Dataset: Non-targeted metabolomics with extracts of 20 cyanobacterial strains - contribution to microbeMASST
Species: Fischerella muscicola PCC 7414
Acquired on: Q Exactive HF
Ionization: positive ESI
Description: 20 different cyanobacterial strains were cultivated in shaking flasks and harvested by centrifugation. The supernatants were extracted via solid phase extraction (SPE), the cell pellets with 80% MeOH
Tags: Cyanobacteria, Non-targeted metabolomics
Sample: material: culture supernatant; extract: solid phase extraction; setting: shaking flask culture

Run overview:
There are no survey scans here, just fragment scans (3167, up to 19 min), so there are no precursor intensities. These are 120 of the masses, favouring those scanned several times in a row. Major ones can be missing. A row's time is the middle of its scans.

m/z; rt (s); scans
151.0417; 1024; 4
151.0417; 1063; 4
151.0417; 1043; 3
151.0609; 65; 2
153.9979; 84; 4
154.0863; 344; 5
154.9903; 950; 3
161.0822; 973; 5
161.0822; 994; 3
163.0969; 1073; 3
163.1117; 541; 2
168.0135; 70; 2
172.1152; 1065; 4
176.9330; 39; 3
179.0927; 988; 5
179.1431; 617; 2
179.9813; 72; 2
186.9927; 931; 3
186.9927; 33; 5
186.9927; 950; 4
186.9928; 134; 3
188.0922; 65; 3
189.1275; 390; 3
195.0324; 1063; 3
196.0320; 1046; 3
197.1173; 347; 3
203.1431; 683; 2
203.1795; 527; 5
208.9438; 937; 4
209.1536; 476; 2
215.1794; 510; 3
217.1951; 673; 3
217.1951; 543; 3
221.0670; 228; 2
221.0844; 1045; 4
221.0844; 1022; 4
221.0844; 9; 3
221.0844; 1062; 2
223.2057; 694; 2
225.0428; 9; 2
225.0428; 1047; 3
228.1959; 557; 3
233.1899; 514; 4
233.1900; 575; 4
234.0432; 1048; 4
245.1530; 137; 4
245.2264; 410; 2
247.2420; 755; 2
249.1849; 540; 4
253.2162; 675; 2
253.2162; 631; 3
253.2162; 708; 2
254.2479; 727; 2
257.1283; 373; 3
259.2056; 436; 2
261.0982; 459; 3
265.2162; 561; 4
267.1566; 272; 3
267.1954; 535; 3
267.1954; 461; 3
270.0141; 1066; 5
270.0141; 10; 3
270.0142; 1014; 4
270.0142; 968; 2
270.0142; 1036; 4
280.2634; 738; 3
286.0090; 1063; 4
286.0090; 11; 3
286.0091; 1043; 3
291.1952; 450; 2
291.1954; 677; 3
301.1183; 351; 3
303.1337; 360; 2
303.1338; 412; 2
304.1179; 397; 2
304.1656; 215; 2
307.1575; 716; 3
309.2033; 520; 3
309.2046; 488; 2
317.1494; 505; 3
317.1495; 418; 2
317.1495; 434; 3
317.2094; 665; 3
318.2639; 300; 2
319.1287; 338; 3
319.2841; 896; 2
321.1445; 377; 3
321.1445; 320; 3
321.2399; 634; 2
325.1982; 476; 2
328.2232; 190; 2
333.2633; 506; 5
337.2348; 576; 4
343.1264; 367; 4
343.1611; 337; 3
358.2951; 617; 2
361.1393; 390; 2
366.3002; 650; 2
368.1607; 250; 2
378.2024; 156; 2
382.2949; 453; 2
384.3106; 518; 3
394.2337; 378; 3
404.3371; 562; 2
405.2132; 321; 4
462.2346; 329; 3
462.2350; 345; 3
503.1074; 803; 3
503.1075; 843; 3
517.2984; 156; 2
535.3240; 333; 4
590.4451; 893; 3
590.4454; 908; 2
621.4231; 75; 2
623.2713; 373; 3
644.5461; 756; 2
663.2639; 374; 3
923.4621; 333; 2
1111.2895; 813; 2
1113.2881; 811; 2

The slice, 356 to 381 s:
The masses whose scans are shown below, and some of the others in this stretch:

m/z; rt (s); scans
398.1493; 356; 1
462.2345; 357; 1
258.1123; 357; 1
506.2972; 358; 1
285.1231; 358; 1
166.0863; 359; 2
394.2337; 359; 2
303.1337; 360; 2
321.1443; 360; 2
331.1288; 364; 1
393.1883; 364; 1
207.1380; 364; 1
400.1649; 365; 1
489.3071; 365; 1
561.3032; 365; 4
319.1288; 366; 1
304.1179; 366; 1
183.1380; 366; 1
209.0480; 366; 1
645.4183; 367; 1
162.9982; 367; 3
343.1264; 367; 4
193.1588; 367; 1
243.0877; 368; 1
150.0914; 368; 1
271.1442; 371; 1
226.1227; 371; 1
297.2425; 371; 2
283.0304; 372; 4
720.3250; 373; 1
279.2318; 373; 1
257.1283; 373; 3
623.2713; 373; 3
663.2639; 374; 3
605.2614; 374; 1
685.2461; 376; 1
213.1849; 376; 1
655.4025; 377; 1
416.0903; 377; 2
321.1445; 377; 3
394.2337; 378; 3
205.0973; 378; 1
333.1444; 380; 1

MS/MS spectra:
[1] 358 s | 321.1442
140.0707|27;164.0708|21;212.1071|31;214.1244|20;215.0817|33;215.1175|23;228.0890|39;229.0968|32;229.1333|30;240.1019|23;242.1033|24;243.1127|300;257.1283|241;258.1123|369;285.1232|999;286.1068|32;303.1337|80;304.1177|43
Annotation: C16H21N2O5+; most likely C16H20N2O5 as [M+H]+. No structure assigned. Confidence 0.89.
Assigned peaks:
m/z 243.1127 C14H15N2O2+
m/z 257.1283 C15H17N2O2+
m/z 258.1123 C15H16NO3+
m/z 285.1232 C16H17N2O3+

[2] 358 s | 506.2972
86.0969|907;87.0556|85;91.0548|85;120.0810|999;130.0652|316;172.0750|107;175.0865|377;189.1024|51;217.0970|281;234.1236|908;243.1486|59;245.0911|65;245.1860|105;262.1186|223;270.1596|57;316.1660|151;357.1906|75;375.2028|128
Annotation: C25H40N5O6+; most likely C25H39N5O6 as [M+H]+. No structure assigned. Confidence 0.96. Likely class: Polypeptides.
Assigned peaks:
m/z 86.0969 C5H12N+
m/z 87.0556 C3H7N2O+
m/z 91.0548 C7H7+
m/z 120.0810 C8H10N+
m/z 130.0652 C9H8N+
m/z 172.0750 C9H8N4+•
m/z 175.0865 C10H11N2O+
m/z 189.1024 C11H13N2O+
m/z 217.0970 C12H13N2O2+
m/z 234.1236 C12H16N3O2+
m/z 245.1860 C12H25N2O3+
m/z 262.1186 C13H16N3O3+
m/z 316.1660 C17H22N3O3+
m/z 375.2028 C19H27N4O4+

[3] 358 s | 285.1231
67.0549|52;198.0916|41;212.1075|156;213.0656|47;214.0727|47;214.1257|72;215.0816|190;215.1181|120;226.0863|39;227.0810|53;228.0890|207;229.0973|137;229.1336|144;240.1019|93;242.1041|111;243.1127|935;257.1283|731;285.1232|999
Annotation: Comes out with scan 1, and the two masses fit one molecule, C16H20N2O5, as [M+H]+ there and [M+H-2H2O]+ here. That would make the ion C16H17N2O3+.
Assigned peaks:
m/z 67.0549 C5H7+
m/z 198.0916 C13H12NO+
m/z 212.1075 C14H14NO+
m/z 213.0656 C12H9N2O2+
m/z 215.0816 C12H11N2O2+
m/z 215.1181 C13H15N2O+
m/z 226.0863 C14H12NO2+
m/z 228.0890 C13H12N2O2+•
m/z 229.0973 C13H13N2O2+
m/z 229.1336 C14H17N2O+
m/z 240.1019 C15H14NO2+
m/z 243.1127 C14H15N2O2+
m/z 257.1283 C15H17N2O2+
m/z 285.1232 precursor
Structure candidates for C16H16N2O3 [M+H]+, most likely first:
CCCc1cc(=O)[nH]c2c1C(=O)C1=C(NC=CC1C)C2=O (6%)
CCC1=C(C)C(=O)n2c1cc1c(C)c(C=O)c(C)n1c2=O (4%)
not listed (90%)

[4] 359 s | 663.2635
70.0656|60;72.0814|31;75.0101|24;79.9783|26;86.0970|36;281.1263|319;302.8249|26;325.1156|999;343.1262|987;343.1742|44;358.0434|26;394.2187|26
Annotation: Tentative composition C32H40N4NaO10+. Confidence 0.55.
Assigned peaks:
m/z 70.0656 C4H8N+
m/z 281.1263 C15H18N2NaO2+
m/z 325.1156 C13H17N4O6+
m/z 343.1262 C13H19N4O7+

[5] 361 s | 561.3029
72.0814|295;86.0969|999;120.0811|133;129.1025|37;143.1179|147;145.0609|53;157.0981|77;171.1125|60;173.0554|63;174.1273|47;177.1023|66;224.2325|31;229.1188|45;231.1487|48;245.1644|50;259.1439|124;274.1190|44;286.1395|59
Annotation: Small ions: 157.0981 C7H13N2O2+, 145.0609 C5H9N2O3+, 143.1179 C7H15N2O+, 120.0811 C8H10N+, 86.0969 C5H12N+, 72.0814 C4H10N+. Commonly read as 86.0969 (leucine or isoleucine immonium), though other structures fit. No confident formula. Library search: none.

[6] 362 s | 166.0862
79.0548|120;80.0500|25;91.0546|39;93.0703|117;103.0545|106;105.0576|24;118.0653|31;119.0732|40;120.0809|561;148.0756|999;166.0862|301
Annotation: Ion formula C9H12NO2+; adduct and structure open. Possibly formed in the source. Confidence 1.00.
Assigned peaks:
m/z 79.0548 C6H7+
m/z 93.0703 C7H9+
m/z 103.0545 C8H7+
m/z 120.0809 C8H10N+
m/z 148.0756 C9H10NO+
m/z 166.0862 precursor

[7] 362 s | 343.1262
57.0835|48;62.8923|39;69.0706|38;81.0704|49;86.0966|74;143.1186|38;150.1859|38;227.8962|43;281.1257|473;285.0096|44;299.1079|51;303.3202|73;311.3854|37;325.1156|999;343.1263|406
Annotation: Ion formula C16H20N2NaO5+; adduct and structure open. This ion alone may not settle the call.

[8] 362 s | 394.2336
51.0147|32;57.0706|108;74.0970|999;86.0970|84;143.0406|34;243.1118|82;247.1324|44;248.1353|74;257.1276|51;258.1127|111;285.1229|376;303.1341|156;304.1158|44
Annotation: Small ions: 86.0970 C5H12N+, 74.0970 C4H12N+. No confident formula. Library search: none.

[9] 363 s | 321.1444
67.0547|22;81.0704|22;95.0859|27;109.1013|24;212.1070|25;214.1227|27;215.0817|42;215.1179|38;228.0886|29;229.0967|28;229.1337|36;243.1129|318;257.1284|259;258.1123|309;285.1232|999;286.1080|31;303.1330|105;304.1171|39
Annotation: C16H21N2O5+; most likely C16H20N2O5 as [M+H]+. No structure assigned. Confidence 0.85.
Assigned peaks:
m/z 215.0817 C12H11N2O2+
m/z 243.1129 C14H15N2O2+
m/z 257.1284 C15H17N2O2+
m/z 258.1123 C15H16NO3+
m/z 285.1232 C16H17N2O3+

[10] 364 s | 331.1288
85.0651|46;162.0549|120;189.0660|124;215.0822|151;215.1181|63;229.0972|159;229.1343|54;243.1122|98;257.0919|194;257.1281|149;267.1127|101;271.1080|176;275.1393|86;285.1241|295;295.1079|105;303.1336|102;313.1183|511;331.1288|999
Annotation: Ion formula C17H19N2O5+; adduct and structure open. Confidence 0.99.
Assigned peaks:
m/z 85.0651 C5H9O+
m/z 162.0549 C9H8NO2+
m/z 189.0660 C10H9N2O2+
m/z 215.0822 C12H11N2O2+
m/z 215.1181 C13H15N2O+
m/z 229.0972 C13H13N2O2+
m/z 229.1343 C14H17N2O+
m/z 257.0919 C14H13N2O3+
m/z 267.1127 C16H15N2O2+
m/z 271.1080 C15H15N2O3+
m/z 275.1393 C15H19N2O3+
m/z 285.1241 C16H17N2O3+
m/z 295.1079 C17H15N2O3+
m/z 313.1183 C17H17N2O4+
m/z 331.1288 precursor

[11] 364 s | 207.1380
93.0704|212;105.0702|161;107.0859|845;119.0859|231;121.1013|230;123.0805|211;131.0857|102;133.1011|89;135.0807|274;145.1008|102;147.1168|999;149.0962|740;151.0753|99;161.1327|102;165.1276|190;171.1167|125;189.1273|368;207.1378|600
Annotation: Ion formula C13H19O2+; adduct and structure open. Confidence 0.98.
Assigned peaks:
m/z 93.0704 C7H9+
m/z 105.0702 C8H9+
m/z 107.0859 C8H11+
m/z 119.0859 C9H11+
m/z 121.1013 C9H13+
m/z 123.0805 C8H11O+
m/z 131.0857 C10H11+
m/z 133.1011 C10H13+
m/z 135.0807 C9H11O+
m/z 145.1008 C11H13+
m/z 147.1168 C11H15+
m/z 149.0962 C10H13O+
m/z 151.0753 C9H11O2+
m/z 161.1327 C12H17+
m/z 165.1276 C11H17O+
m/z 171.1167 C13H15+
m/z 189.1273 C13H17O+
m/z 207.1378 precursor
Structure candidates for C13H18O2 [M+H]+, most likely first:
3,5,5-trimethyl-4-[(E)-3-oxobut-1-enyl]cyclohex-2-en-1-one, CC(=O)C=CC1C(C)=CC(=O)CC1(C)C (8%)
4-Oxo-b-ionone, CC(=O)C=CC1=C(C)C(=O)CCC1(C)C (3%)
not listed (89%)

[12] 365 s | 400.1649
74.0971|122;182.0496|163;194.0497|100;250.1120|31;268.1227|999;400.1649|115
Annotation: C16H26N5O5S+; most likely C16H25N5O5S as [M+H]+. No structure assigned. Confidence 0.97. Likely class: Purine nucleosides.
Assigned peaks:
m/z 74.0971 C4H12N+
m/z 400.1649 precursor
Structure candidates for C16H25N5O5S [M+H]+, most likely first:
CSc1nc(NCCC(C)CO)c2ncn(C3OC(CO)C(O)C3O)c2n1 (46%)
not listed (54%)

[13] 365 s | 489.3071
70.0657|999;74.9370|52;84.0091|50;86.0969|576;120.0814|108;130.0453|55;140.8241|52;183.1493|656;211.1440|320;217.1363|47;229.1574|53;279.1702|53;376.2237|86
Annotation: C26H41N4O5+; most likely C26H40N4O5 as [M+H]+. No structure assigned. Confidence 0.97. Likely class: Polypeptides.
Assigned peaks:
m/z 70.0657 C4H8N+
m/z 84.0091 C3H2NO2+
m/z 86.0969 C5H12N+
m/z 120.0814 C8H10N+
m/z 183.1493 C10H19N2O+
m/z 211.1440 C11H19N2O2+
m/z 279.1702 C15H23N2O3+
m/z 376.2237 C20H30N3O4+
Structure candidates for C26H40N4O5 [M+H]+, most likely first:
CCC(C)C(NC(=O)C(NC(=O)C1CCCN1C(=O)C(N)Cc1ccccc1)C(C)CC)C(=O)O (in silico) (8%)
CCC(C)C(NC(=O)C1CCCN1C(=O)C(N)Cc1ccccc1)C(=O)NC(CC(C)C)C(=O)O (in silico) (4%)
CCC(C)C(NC(=O)C(CC(C)C)NC(=O)C1CCCN1C(=O)C(N)Cc1ccccc1)C(=O)O (in silico) (3%)
not listed (85%)

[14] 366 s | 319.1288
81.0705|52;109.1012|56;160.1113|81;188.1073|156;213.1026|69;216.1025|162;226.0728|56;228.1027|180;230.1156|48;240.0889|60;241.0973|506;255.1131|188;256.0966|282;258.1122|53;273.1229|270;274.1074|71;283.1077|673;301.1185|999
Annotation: C16H19N2O5+; most likely C16H18N2O5 as [M+H]+. No structure assigned. Confidence 0.95.
Assigned peaks:
m/z 81.0705 C6H9+
m/z 109.1012 C8H13+
m/z 188.1073 C12H14NO+
m/z 213.1026 C13H13N2O+
m/z 216.1025 C13H14NO2+
m/z 228.1027 C14H14NO2+
m/z 241.0973 C14H13N2O2+
m/z 255.1131 C15H15N2O2+
m/z 256.0966 C15H14NO3+
m/z 258.1122 C15H16NO3+
m/z 274.1074 C15H16NO4+
m/z 283.1077 C16H15N2O3+
m/z 301.1185 C16H17N2O4+

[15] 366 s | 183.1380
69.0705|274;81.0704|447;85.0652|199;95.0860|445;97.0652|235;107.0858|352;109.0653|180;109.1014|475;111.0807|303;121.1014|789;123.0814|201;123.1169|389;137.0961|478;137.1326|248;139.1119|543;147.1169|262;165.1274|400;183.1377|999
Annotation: Ion formula C11H19O2+; adduct and structure open. Confidence 1.00.
Assigned peaks:
m/z 69.0705 C5H9+
m/z 81.0704 C6H9+
m/z 85.0652 C5H9O+
m/z 95.0860 C7H11+
m/z 97.0652 C6H9O+
m/z 107.0858 C8H11+
m/z 109.0653 C7H9O+
m/z 109.1014 C8H13+
m/z 111.0807 C7H11O+
m/z 121.1014 C9H13+
m/z 123.0814 C8H11O+
m/z 123.1169 C9H15+
m/z 137.0961 C9H13O+
m/z 137.1326 C10H17+
m/z 139.1119 C9H15O+
m/z 147.1169 C11H15+
m/z 165.1274 C11H17O+
m/z 183.1377 precursor
Structure candidates for C11H18O2 [M+H]+, most likely first:
4-(2-hydroxyethyl)-3,5,5-trimethylcyclohex-2-en-1-one, CC1=CC(=O)CC(C)(C)C1CCO (12%)
not listed (88%)

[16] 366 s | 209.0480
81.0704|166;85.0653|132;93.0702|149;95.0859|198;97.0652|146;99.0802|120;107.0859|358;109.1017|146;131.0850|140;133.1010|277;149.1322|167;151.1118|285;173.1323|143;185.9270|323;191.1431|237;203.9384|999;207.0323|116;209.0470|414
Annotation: Reads as inorganic or metal-containing ion. This scan alone may not settle the call. Confidence 0.78.

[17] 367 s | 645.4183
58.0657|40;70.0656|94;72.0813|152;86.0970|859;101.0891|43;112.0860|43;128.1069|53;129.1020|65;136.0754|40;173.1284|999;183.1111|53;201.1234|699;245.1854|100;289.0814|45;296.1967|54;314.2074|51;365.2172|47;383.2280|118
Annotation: Small ions: 128.1069 C7H14NO+, 86.0970 C5H12N+, 72.0813 C4H10N+, 70.0656 C4H8N+. Commonly read as 86.0970 (leucine or isoleucine immonium), though other structures fit. No confident formula. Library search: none.

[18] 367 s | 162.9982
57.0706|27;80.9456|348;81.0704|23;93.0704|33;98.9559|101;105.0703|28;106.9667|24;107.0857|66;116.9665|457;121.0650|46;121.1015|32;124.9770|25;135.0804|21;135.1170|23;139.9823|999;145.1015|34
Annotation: Reads as inorganic or metal-containing ion. Confidence 0.80.

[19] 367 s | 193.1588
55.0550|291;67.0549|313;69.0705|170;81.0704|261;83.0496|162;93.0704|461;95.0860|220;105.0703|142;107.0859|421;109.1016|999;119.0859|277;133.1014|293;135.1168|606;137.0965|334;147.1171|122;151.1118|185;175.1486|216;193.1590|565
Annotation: C13H21O+; most likely C13H20O as [M+H]+. No structure assigned. Confidence 0.74.
Assigned peaks:
m/z 55.0550 C4H7+
m/z 67.0549 C5H7+
m/z 69.0705 C5H9+
m/z 81.0704 C6H9+
m/z 83.0496 C5H7O+
m/z 93.0704 C7H9+
m/z 95.0860 C7H11+
m/z 105.0703 C8H9+
m/z 107.0859 C8H11+
m/z 109.1016 C8H13+
m/z 119.0859 C9H11+
m/z 133.1014 C10H13+
m/z 135.1168 C10H15+
m/z 137.0965 C9H13O+
m/z 147.1171 C11H15+
m/z 151.1118 C10H15O+
m/z 175.1486 C13H19+
m/z 193.1590 precursor
Structure candidates for C13H20O [M+H]+, most likely first:
Ionone, CC(=O)C=CC1C(C)=CCCC1(C)C (13%)
pseudoionone, CC(=O)C=CC=C(C)CCC=C(C)C (13%)
Edulan II, CC1CC=C2C(C)(C)CC=CC2(C)O1 (3%)
not listed (71%)

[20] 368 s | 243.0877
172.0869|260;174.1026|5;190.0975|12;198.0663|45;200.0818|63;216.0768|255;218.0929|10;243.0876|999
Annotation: C12H10N4O2, seen as [M+H]+. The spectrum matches lumichrome, Cc1cc2nc3c(O)nc(O)nc3nc2cc1C (MSI level 2). Compound class: Organoheterocyclic compounds / Pteridines and derivatives.
Assigned peaks:
m/z 172.0869 C10H10N3+
m/z 198.0663 C11H8N3O+
m/z 200.0818 C11H10N3O+
m/z 216.0768 C11H10N3O2+
m/z 243.0876 precursor

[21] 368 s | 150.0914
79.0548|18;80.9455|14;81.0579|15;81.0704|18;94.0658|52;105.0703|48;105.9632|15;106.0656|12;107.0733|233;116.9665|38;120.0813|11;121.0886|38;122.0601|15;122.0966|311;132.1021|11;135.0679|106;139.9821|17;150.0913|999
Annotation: [M+H]+ of C9H11NO. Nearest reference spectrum 4-(Dimethylamino)benzaldehyde, CN(C)c1ccc(C=O)cc1; the fit is partial, so an isomer is as likely. The spectrum does not separate it from N-(2,4-Dimethylphenyl)formamide (Cc1ccc(NC=O)c(C)c1). Class: Benzenoids > Benzene and substituted derivatives.
Assigned peaks:
m/z 106.0656 C7H8N+
m/z 107.0733 C7H9N+•
m/z 120.0813 C8H10N+
m/z 121.0886 C8H11N+•
m/z 122.0966 C8H12N+
m/z 135.0679 C8H9NO+•
m/z 150.0913 precursor

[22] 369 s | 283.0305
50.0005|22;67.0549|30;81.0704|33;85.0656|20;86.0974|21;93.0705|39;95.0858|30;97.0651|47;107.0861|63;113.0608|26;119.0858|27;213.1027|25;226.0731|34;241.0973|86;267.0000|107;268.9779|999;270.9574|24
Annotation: Reads as inorganic or metal-containing ion. This scan alone may not settle the call. Confidence 0.78.

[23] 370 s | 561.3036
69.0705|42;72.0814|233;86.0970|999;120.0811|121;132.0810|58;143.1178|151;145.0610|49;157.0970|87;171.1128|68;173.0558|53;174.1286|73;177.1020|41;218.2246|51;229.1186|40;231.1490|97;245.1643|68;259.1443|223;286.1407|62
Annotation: Small ions: 174.1286 C12H16N+, 173.0558 C6H9N2O4+, 171.1128 C8H15N2O2+, 132.0810 C9H10N+, 120.0811 C8H10N+, 86.0970 C5H12N+, 72.0814 C4H10N+. Commonly read as 86.0970 (leucine or isoleucine immonium), though other structures fit. No confident formula. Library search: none.

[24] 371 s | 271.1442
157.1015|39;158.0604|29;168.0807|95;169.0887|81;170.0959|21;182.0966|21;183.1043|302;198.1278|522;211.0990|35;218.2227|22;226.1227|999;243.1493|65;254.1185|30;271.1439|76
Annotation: C16H19N2O2+; most likely C16H18N2O2 as [M+H]+. No structure assigned. Confidence 0.90.
Assigned peaks:
m/z 168.0807 C12H10N+
m/z 183.1043 C13H13N+•
m/z 198.1278 C14H16N+
m/z 226.1227 C15H16NO+
m/z 243.1493 C15H19N2O+
m/z 271.1439 precursor
Structure candidates for C16H18N2O2 [M+H]+, most likely first:
CC1=CC(C)(C)N2C(=O)C(NC=O)c3cc(C)cc1c32 (7%)
CC(=CCc1ccc2c(c1)NC(=O)C2=C(C)C)C(N)=O (7%)
CC1=CC(C)(C)N2C(=O)C(NC=O)c3c(C)ccc1c32 (7%)
not listed (79%)

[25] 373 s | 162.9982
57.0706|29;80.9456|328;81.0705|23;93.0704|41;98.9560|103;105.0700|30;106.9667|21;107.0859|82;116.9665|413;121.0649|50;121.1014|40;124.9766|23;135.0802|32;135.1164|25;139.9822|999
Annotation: Reads as inorganic or metal-containing ion. Confidence 0.80.

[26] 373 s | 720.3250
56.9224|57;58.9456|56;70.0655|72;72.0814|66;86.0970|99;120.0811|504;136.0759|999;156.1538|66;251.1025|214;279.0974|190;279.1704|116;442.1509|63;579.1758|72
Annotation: Small ions: 136.0759 C8H10NO+, 120.0811 C8H10N+, 86.0970 C5H12N+, 72.0814 C4H10N+, 70.0655 C4H8N+. Commonly read as 136.0759 (tyrosine immonium), 120.0811 (phenylalanine immonium), though other structures fit. No confident formula. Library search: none.

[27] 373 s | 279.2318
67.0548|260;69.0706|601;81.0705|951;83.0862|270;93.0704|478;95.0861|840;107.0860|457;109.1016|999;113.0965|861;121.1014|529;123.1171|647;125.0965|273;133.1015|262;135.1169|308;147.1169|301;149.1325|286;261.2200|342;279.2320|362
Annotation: Ion formula C18H31O2+; adduct and structure open. Confidence 1.00.
Assigned peaks:
m/z 67.0548 C5H7+
m/z 69.0706 C5H9+
m/z 81.0705 C6H9+
m/z 83.0862 C6H11+
m/z 93.0704 C7H9+
m/z 95.0861 C7H11+
m/z 107.0860 C8H11+
m/z 109.1016 C8H13+
m/z 113.0965 C7H13O+
m/z 121.1014 C9H13+
m/z 123.1171 C9H15+
m/z 125.0965 C8H13O+
m/z 133.1015 C10H13+
m/z 135.1169 C10H15+
m/z 147.1169 C11H15+
m/z 149.1325 C11H17+
m/z 279.2320 precursor

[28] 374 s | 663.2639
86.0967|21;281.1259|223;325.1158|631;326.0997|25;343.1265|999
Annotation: Tentative composition C32H40N4NaO10+. Confidence 0.55.
Assigned peaks:
m/z 325.1158 C13H17N4O6+

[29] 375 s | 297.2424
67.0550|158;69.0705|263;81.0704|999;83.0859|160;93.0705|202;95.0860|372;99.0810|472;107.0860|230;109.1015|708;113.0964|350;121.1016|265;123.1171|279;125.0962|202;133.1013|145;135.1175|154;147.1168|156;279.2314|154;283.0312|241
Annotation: A weak lead: FA 18:1;O2, C18H34O4, [M+H-H2O]+. Confidence 0.53.
Assigned peaks:
m/z 67.0550 C5H7+
m/z 69.0705 C5H9+
m/z 81.0704 C6H9+
m/z 83.0859 C6H11+
m/z 93.0705 C7H9+
m/z 95.0860 C7H11+
m/z 99.0810 C6H11O+
m/z 107.0860 C8H11+
m/z 109.1015 C8H13+
m/z 113.0964 C7H13O+
m/z 121.1016 C9H13+
m/z 123.1171 C9H15+
m/z 125.0962 C8H13O+
m/z 133.1013 C10H13+
m/z 135.1175 C10H15+
m/z 147.1168 C11H15+

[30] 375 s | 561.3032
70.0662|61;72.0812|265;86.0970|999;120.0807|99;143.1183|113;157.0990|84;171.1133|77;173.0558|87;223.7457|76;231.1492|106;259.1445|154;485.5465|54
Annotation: Small ions: 173.0558 C6H9N2O4+, 171.1133 C8H15N2O2+, 143.1183 C7H15N2O+, 120.0807 C8H10N+, 86.0970 C5H12N+, 72.0812 C4H10N+. Commonly read as 86.0970 (leucine or isoleucine immonium), though other structures fit. No confident formula. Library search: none.

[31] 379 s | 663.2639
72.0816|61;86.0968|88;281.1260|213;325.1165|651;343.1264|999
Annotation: Tentative composition C32H40N4NaO10+. Confidence 0.55.
Assigned peaks:
m/z 72.0816 C4H10N+
m/z 86.0968 C5H12N+
m/z 325.1165 C16H18N2NaO4+

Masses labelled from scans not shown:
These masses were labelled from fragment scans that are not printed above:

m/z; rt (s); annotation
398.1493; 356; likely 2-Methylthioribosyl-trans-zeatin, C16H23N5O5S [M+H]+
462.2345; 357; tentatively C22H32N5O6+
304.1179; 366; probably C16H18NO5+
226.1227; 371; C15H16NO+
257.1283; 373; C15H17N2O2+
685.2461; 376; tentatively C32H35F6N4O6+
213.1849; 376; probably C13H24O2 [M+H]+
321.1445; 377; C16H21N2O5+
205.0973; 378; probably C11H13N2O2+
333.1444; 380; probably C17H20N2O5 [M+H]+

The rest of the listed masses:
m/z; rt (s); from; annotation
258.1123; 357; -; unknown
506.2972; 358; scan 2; probably C25H39N5O6 [M+H]+
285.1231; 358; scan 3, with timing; probably [M+H-2H2O]+ of the molecule that gives 321.1443 (C16H20N2O5)
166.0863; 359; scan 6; C9H12NO2+
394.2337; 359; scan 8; unknown
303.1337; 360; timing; probably [M+H-H2O]+ of the molecule that gives 321.1443 (C16H20N2O5)
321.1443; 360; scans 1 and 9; probably C16H20N2O5 [M+H]+
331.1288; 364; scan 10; C17H19N2O5+
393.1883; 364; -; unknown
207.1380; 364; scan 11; C13H19O2+
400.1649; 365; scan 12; probably C16H25N5O5S [M+H]+
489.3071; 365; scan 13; probably C26H40N4O5 [M+H]+
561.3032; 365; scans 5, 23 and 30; unknown
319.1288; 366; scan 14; probably C16H18N2O5 [M+H]+
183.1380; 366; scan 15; C11H19O2+
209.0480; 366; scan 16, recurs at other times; probably an inorganic or metal-containing ion (perhaps background, or a peak's tail)
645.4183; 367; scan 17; unknown
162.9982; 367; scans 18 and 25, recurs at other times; probably an inorganic or metal-containing ion (perhaps background, or a peak's tail)
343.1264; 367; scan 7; probably C16H20N2NaO5+
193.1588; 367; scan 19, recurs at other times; probably C13H20O [M+H]+ (perhaps background, or a peak's tail)
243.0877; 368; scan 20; putatively lumichrome, C12H10N4O2 [M+H]+
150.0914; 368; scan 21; tentatively 4-(Dimethylamino)benzaldehyde or an isomer, C9H11NO [M+H]+, usually a lab contaminant
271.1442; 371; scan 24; probably C16H18N2O2 [M+H]+
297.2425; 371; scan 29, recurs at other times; tentatively FA 18:1;O2, C18H34O4 [M+H-H2O]+ (perhaps background, or a peak's tail)
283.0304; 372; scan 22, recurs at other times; probably an inorganic or metal-containing ion (perhaps background, or a peak's tail)
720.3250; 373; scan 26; unknown
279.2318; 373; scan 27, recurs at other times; C18H31O2+ (perhaps background, or a peak's tail)
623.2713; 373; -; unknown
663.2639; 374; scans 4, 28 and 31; tentatively C32H40N4NaO10+
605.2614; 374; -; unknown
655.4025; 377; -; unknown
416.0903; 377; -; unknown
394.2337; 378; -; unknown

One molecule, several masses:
- At 360 s, 3 masses probably come from one molecule, C16H20N2O5: 321.1443 [M+H]+, 303.1337 [M+H-H2O]+ and 285.1231 [M+H-2H2O]+.